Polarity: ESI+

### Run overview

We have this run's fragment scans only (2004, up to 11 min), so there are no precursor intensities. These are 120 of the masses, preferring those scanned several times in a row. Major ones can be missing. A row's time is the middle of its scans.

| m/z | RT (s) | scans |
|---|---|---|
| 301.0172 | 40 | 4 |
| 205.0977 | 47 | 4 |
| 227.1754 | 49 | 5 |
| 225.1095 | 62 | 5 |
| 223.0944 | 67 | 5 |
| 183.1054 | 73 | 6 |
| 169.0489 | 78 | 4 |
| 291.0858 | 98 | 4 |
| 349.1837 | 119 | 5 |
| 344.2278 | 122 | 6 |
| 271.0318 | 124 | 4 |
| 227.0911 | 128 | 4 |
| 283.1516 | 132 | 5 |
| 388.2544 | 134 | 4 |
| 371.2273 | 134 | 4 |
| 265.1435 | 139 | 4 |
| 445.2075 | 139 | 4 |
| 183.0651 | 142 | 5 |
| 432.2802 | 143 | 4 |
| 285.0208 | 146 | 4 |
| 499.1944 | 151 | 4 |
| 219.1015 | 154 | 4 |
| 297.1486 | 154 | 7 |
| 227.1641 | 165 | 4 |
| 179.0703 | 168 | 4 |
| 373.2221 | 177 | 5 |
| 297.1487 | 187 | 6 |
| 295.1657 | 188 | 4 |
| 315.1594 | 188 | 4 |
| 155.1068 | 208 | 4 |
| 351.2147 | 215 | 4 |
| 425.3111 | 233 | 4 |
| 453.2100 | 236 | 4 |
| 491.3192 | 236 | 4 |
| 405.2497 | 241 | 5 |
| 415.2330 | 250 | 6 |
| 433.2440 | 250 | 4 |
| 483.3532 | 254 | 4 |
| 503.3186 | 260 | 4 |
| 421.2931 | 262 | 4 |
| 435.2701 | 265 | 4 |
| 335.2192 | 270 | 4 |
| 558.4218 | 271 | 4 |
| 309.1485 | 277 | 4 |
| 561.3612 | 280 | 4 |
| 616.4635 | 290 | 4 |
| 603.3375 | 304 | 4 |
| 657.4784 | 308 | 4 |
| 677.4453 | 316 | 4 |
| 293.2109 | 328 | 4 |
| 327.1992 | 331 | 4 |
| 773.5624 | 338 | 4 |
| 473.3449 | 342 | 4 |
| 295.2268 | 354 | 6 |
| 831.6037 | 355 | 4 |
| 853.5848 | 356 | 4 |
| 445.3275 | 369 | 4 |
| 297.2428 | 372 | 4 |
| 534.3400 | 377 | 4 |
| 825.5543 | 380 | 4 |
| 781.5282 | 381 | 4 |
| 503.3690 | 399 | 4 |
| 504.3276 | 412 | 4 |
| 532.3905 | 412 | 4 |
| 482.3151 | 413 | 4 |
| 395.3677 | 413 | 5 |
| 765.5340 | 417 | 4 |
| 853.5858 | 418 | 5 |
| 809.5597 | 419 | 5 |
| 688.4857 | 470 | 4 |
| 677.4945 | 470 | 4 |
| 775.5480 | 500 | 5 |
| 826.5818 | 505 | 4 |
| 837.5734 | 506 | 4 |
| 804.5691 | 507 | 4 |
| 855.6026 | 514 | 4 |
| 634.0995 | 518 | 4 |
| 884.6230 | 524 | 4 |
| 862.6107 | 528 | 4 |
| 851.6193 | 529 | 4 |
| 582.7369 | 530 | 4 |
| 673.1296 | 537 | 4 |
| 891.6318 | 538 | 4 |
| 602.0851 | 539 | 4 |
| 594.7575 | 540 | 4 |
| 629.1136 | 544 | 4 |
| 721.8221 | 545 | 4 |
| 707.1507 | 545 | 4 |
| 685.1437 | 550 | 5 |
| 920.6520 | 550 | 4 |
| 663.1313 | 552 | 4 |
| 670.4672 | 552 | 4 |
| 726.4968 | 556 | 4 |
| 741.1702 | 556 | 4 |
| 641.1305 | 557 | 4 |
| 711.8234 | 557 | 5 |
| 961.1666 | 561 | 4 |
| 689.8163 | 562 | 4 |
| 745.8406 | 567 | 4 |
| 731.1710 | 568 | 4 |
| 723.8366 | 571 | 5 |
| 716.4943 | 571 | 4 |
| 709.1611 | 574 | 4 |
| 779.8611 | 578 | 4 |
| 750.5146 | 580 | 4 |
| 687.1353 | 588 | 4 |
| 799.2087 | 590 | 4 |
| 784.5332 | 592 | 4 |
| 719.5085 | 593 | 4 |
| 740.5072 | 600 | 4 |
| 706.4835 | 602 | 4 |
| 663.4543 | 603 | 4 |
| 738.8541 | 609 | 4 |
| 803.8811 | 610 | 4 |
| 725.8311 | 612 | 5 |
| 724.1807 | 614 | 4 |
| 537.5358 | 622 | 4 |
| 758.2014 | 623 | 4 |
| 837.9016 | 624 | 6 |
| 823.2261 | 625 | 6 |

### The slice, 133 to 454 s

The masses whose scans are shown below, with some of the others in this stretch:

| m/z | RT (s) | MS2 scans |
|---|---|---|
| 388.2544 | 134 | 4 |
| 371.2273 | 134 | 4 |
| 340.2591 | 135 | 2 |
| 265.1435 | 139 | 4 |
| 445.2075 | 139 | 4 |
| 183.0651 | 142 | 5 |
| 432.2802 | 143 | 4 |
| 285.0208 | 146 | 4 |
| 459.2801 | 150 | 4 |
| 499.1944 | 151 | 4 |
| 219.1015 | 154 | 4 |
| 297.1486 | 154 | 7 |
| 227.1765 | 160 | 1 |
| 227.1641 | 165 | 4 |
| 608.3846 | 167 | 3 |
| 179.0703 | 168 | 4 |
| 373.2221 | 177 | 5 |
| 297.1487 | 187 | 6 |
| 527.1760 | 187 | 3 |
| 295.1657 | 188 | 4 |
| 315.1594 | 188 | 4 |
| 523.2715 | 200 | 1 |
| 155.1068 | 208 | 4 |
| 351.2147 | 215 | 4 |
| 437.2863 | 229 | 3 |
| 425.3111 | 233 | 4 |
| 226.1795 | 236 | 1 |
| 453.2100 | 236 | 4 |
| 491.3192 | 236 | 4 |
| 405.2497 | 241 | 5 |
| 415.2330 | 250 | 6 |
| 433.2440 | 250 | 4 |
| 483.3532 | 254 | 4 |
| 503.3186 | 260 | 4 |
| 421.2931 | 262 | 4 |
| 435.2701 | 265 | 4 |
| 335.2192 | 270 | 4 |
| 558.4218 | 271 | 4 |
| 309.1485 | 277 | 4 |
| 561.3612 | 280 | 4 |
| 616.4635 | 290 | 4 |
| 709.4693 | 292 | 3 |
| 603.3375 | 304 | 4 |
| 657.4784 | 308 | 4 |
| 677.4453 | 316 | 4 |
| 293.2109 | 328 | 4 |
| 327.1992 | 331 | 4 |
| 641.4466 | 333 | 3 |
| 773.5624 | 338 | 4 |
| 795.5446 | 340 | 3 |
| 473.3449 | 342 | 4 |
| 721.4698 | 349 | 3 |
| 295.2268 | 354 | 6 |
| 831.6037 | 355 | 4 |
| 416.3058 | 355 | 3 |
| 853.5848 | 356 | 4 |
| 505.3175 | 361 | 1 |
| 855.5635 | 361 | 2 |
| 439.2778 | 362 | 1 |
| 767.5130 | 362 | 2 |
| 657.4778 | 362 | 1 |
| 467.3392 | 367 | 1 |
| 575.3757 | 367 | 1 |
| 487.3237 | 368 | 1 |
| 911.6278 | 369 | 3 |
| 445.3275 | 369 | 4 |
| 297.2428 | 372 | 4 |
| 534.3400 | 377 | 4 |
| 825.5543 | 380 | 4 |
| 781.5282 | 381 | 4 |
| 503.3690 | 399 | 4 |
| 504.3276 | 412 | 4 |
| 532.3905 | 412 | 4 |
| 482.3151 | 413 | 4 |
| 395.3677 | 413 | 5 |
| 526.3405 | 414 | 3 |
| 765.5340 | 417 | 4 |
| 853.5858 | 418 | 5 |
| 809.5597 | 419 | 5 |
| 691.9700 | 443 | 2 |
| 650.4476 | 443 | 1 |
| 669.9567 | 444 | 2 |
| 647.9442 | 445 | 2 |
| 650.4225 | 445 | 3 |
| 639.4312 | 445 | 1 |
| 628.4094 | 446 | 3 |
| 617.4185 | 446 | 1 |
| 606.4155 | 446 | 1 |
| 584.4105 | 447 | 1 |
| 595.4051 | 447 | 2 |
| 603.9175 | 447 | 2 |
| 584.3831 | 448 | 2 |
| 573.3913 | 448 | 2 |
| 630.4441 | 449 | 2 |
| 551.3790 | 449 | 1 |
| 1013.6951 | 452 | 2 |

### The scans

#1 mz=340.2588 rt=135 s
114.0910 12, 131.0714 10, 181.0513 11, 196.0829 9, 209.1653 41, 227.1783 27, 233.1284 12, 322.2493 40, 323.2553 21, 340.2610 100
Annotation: Candidate ion formulas, none certain: C18H34N3O3+ 0.83. The first would be C18H33N3O3 as [M+H]+. Under C18H34N3O3+: assigned ions: 322.2493 C18H32N3O2+, 227.1783 C17H23+, 209.1653 C12H21N2O+, 114.0910 C6H12NO+.

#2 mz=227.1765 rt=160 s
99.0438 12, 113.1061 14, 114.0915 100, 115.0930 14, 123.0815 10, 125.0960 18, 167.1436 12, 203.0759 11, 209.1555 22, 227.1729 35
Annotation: The ion at 114.0915 would be the monomer if this is a proton-bound dimer. Low-mass fragments fit 125.0960 C8H13O+, 114.0915 C6H12NO+, 99.0438 C5H7O2+.

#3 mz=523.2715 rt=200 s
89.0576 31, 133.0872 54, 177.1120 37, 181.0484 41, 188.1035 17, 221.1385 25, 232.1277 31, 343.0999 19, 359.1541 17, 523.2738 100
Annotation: Best ion formula, uncertain: C22H44NaO12+. Another ion of the same compound would help confirm this.

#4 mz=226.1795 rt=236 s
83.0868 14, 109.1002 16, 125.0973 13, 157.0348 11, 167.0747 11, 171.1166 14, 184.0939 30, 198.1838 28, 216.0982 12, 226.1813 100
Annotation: Losses from the precursor: CO to 198.1838.

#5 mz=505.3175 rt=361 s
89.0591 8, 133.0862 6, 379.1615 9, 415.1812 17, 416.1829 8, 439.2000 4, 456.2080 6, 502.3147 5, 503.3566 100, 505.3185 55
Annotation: Low-mass fragments fit 133.0862 C6H13O3+, 89.0591 C4H9O2+.

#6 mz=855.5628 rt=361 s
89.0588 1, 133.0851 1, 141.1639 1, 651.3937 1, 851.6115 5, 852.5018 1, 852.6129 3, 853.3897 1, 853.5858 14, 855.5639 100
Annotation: Low-mass fragments fit 141.1639 C10H21+, 89.0588 C4H9O2+.

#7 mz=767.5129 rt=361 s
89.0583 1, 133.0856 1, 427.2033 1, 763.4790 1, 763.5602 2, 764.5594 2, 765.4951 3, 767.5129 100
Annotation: Best ion formula, uncertain: C37H76NaO14+. Another ion of the same compound would help confirm this.

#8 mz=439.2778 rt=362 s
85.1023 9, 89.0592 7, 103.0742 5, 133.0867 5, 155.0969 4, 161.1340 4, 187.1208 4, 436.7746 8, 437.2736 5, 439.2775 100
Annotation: Low-mass fragments fit 89.0592 C4H9O2+.

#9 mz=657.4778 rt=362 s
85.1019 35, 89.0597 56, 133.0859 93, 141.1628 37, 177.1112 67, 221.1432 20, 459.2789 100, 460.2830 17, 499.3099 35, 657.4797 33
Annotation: C33H69O12+; most likely C33H68O12 as [M+H]+. No structure assigned. Likely class: Organooxygen compounds.
Peak assignments:
  85.1019 C6H13+
  89.0597 C4H9O2+
  133.0859 C6H13O3+
  141.1628 C10H21+
  177.1112 C8H17O4+
  459.2789 C20H43O11+ loss of C13H26O
  499.3099 C23H47O11+ loss of C10H22O
  657.4797 C33H69O12+ precursor

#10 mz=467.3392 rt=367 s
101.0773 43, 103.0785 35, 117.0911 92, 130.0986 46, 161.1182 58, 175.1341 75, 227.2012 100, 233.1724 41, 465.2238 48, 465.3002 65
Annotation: Best ion formula, uncertain: C27H47O6+. A better scan would help confirm this.

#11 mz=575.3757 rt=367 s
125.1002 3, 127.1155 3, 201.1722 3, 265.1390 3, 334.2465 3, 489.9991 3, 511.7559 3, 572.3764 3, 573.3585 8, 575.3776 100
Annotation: Best ion formula, uncertain: C28H56NaO10+. A better scan would help confirm this.

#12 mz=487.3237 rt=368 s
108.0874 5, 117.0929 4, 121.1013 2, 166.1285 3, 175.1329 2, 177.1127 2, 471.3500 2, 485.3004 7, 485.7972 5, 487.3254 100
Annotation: Best ion formula, uncertain: C24H48NaO8+. Another ion of the same compound would help confirm this.

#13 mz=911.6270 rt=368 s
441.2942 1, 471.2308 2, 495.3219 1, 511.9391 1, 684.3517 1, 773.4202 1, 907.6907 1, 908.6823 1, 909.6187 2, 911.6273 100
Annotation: Ion formula C45H92NaO16+; adduct and structure open. Another ion of the same compound would help confirm this.

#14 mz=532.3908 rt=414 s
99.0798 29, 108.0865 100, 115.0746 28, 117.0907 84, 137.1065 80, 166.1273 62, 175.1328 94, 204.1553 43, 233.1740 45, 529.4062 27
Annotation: Low-mass fragments fit 137.1065 C8H13N2+, 117.0907 C6H13O2+.

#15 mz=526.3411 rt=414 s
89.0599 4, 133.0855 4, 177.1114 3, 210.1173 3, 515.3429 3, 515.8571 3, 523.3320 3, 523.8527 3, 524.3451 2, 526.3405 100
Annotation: Low-mass fragments fit 133.0855 C6H13O3+, 89.0599 C4H9O2+.

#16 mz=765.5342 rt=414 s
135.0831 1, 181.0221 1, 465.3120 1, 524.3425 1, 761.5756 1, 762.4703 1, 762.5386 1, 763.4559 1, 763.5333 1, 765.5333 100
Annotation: Best ion formula, uncertain: C38H78NaO13+. Another ion of the same compound would help confirm this.

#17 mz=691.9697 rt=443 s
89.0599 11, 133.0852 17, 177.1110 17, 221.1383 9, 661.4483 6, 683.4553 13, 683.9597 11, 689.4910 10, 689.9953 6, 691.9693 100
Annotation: Low-mass fragments fit 89.0599 C4H9O2+.

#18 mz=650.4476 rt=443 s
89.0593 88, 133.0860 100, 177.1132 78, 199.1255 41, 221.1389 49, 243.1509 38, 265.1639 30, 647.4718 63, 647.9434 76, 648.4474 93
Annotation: Low-mass fragments fit 133.0860 C6H13O3+, 89.0593 C4H9O2+.

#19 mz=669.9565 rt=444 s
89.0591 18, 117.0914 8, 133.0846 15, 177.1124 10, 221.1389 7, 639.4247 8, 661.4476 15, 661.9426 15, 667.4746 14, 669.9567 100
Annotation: Low-mass fragments fit 117.0914 C6H13O2+, 89.0591 C4H9O2+.

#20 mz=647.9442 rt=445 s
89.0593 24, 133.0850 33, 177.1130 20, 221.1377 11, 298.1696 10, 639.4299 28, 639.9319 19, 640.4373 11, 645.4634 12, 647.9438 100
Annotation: Low-mass fragments fit 89.0593 C4H9O2+.

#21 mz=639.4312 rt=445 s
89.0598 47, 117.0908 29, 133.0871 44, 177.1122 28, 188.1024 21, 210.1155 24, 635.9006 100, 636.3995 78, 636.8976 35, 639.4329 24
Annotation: Low-mass fragments fit 117.0908 C6H13O2+, 89.0598 C4H9O2+.

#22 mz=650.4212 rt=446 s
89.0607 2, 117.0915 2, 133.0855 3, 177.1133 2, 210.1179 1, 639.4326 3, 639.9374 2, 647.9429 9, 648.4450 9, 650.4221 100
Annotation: Low-mass fragments fit 133.0855 C6H13O3+, 117.0915 C6H13O2+.

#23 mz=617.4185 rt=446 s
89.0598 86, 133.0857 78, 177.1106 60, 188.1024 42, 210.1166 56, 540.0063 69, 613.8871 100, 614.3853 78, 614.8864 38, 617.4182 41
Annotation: Low-mass fragments fit 133.0857 C6H13O3+, 89.0598 C4H9O2+.

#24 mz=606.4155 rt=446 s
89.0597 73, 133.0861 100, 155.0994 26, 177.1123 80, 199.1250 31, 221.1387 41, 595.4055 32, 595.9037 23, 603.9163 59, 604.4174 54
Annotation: Low-mass fragments fit 133.0861 C6H13O3+, 89.0597 C4H9O2+.

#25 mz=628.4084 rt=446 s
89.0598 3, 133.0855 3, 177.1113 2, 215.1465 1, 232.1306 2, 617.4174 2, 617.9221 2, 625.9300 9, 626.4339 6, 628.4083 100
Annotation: Best ion formula, uncertain: C30H62NO10S+. A better scan would help confirm this.

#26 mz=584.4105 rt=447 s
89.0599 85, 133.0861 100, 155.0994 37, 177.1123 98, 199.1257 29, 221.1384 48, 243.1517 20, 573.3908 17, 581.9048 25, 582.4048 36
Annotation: Low-mass fragments fit 133.0861 C6H13O3+, 89.0599 C4H9O2+.

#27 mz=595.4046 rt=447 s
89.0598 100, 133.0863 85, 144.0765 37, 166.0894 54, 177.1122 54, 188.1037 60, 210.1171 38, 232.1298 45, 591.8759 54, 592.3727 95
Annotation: Low-mass fragments fit 144.0765 C5H10N3O2+, 133.0863 C6H13O3+, 89.0598 C4H9O2+.

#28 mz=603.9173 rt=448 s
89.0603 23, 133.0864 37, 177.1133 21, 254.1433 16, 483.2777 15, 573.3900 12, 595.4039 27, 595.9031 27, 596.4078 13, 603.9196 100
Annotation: Low-mass fragments fit 133.0864 C6H13O3+, 89.0603 C4H9O2+.

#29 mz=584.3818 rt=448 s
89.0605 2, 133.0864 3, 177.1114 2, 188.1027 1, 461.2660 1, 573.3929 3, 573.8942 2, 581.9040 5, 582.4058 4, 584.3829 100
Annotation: Low-mass fragments fit 133.0864 C6H13O3+.

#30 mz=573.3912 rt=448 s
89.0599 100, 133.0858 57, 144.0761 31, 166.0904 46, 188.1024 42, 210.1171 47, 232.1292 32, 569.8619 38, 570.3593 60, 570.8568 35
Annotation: Low-mass fragments fit 144.0761 C5H10N3O2+, 133.0858 C6H13O3+, 89.0599 C4H9O2+.

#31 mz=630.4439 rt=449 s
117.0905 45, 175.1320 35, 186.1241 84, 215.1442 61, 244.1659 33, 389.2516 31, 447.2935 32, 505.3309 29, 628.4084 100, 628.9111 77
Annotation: No confident match or formula.

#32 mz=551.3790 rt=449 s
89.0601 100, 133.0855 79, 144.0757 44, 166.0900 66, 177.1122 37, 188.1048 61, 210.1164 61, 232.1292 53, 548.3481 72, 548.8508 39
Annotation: Low-mass fragments fit 144.0757 C5H10N3O2+, 89.0601 C4H9O2+.

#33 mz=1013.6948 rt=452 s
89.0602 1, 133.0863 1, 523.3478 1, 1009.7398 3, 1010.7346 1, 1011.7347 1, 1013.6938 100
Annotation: Low-mass fragments fit 133.0863 C6H13O3+, 89.0602 C4H9O2+.

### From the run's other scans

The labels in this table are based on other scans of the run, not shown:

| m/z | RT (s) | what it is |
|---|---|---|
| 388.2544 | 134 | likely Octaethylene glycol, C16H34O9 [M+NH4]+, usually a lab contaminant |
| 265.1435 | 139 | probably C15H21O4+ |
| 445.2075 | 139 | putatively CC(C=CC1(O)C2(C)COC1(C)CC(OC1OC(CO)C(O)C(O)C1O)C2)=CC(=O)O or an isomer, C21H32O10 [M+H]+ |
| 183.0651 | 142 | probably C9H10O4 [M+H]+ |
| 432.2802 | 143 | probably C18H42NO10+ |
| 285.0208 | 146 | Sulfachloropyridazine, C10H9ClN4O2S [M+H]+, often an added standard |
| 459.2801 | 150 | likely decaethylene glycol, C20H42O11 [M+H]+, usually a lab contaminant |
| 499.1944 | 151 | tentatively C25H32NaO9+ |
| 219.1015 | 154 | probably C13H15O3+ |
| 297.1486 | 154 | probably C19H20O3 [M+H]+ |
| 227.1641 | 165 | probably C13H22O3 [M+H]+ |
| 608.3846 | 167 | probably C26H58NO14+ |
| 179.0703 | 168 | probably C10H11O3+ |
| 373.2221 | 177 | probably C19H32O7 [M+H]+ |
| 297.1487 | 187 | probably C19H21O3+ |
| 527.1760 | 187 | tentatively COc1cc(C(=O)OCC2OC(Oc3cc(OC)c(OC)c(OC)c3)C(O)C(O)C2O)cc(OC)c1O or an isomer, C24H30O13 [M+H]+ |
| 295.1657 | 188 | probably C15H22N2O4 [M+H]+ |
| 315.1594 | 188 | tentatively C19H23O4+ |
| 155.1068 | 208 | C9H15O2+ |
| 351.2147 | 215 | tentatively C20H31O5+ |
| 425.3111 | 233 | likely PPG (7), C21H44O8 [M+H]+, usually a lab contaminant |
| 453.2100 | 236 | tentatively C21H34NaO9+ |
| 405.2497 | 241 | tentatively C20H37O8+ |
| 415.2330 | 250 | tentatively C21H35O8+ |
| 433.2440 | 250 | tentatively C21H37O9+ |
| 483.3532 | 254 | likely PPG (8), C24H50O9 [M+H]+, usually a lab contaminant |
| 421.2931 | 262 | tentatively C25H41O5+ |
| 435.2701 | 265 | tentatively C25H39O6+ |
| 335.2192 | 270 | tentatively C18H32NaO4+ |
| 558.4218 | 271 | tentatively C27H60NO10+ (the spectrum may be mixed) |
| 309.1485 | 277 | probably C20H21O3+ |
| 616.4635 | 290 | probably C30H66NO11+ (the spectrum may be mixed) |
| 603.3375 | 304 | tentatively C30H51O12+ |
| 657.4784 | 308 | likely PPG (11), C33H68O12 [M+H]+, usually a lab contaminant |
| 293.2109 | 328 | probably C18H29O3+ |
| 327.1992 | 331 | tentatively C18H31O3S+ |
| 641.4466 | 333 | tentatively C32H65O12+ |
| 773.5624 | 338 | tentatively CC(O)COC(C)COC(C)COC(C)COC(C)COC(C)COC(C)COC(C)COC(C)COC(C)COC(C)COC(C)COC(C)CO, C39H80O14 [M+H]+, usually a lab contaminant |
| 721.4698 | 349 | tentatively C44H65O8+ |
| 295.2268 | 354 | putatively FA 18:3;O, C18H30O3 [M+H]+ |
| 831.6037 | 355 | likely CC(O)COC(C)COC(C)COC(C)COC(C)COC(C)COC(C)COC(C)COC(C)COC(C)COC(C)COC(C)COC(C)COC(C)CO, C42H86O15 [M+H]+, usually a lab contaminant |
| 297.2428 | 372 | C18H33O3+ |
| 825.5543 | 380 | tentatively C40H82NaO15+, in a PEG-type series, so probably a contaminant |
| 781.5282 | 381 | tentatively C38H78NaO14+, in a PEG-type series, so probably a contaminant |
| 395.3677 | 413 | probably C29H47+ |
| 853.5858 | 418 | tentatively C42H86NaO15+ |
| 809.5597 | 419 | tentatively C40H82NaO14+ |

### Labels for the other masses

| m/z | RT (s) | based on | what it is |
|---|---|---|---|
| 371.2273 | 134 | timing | probably [M+H]+ of the molecule that gives 388.2544 (likely Octaethylene glycol), usually a lab contaminant |
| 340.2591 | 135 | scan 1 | unknown |
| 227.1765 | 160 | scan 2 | unknown |
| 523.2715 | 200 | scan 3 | tentatively C22H44NaO12+ |
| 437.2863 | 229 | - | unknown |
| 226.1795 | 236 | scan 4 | unknown |
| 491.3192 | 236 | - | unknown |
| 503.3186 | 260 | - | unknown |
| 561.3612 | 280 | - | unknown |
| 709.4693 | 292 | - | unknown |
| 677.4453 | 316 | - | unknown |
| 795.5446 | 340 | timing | probably [M+Na]+ of the molecule that gives 773.5624 (C39H80O14), usually a lab contaminant |
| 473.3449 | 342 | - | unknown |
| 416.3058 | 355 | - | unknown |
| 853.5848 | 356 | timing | probably [M+Na]+ of the molecule that gives 831.6037 (C42H86O15), usually a lab contaminant |
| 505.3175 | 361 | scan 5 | unknown |
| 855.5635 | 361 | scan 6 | unknown |
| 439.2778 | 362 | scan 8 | unknown |
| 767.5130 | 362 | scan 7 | tentatively C37H76NaO14+ |
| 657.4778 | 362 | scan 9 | probably C33H68O12 [M+H]+ |
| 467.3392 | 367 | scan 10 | tentatively C27H47O6+ |
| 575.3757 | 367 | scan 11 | tentatively C28H56NaO10+ |
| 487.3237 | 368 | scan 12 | tentatively C24H48NaO8+ |
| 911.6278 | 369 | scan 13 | probably C45H92NaO16+ |
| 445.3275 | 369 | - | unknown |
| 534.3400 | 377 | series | probably a PEG-type polymer or detergent, one of a series with steps of C2H4O |
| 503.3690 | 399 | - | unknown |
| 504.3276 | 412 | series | probably a PEG-type polymer or detergent, one of a series with steps of C2H4O |
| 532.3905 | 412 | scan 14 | unknown |
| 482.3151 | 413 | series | probably a PEG-type polymer or detergent, one of a series with steps of C2H4O |
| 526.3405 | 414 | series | probably a PEG-type polymer or detergent, one of a series with steps of C2H4O |
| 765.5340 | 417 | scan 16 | tentatively C38H78NaO13+ |
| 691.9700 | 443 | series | probably a PEG-type polymer or detergent, one of a series with steps of C2H4O |
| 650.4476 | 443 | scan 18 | unknown |
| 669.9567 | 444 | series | probably a PEG-type polymer or detergent, one of a series with steps of C2H4O |
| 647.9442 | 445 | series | probably a PEG-type polymer or detergent, one of a series with steps of C2H4O |
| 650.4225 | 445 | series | probably a PEG-type polymer or detergent, one of a series with steps of C2H4O |
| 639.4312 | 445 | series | probably a PEG-type polymer or detergent, one of a series with steps of C2H4O |
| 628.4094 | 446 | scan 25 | tentatively C30H62NO10S+, in a PEG-type series, so probably a contaminant |
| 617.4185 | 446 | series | probably a PEG-type polymer or detergent, one of a series with steps of C2H4O |
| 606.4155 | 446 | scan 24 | unknown |
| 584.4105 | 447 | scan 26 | unknown |
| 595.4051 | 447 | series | probably a PEG-type polymer or detergent, one of a series with steps of C2H4O |
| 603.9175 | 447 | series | probably a PEG-type polymer or detergent, one of a series with steps of C2H4O |
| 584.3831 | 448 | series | probably a PEG-type polymer or detergent, one of a series with steps of C2H4O |
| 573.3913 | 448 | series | probably a PEG-type polymer or detergent, one of a series with steps of C2H4O |
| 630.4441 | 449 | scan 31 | unknown |
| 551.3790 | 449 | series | probably a PEG-type polymer or detergent, one of a series with steps of C2H4O |
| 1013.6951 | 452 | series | probably a PEG-type polymer or detergent, one of a series with steps of C2H4O |

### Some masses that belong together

- At 134 s, 2 masses probably come from one molecule, likely Octaethylene glycol (C16H34O9), usually a lab contaminant: 388.2544 [M+NH4]+ and 371.2273 [M+H]+.
- At 338 s, 2 masses probably come from one molecule, tentatively CC(O)COC(C)COC(C)COC(C)COC(C)COC(C)COC(C)COC(C)COC(C)COC(C)COC(C)COC(C)COC(C)CO (C39H80O14), usually a lab contaminant: 773.5624 [M+H]+ and 795.5446 [M+Na]+.
- At 355 s, 2 masses probably come from one molecule, likely CC(O)COC(C)COC(C)COC(C)COC(C)COC(C)COC(C)COC(C)COC(C)COC(C)COC(C)COC(C)COC(C)COC(C)CO (C42H86O15), usually a lab contaminant: 831.6037 [M+H]+ and 853.5848 [M+Na]+.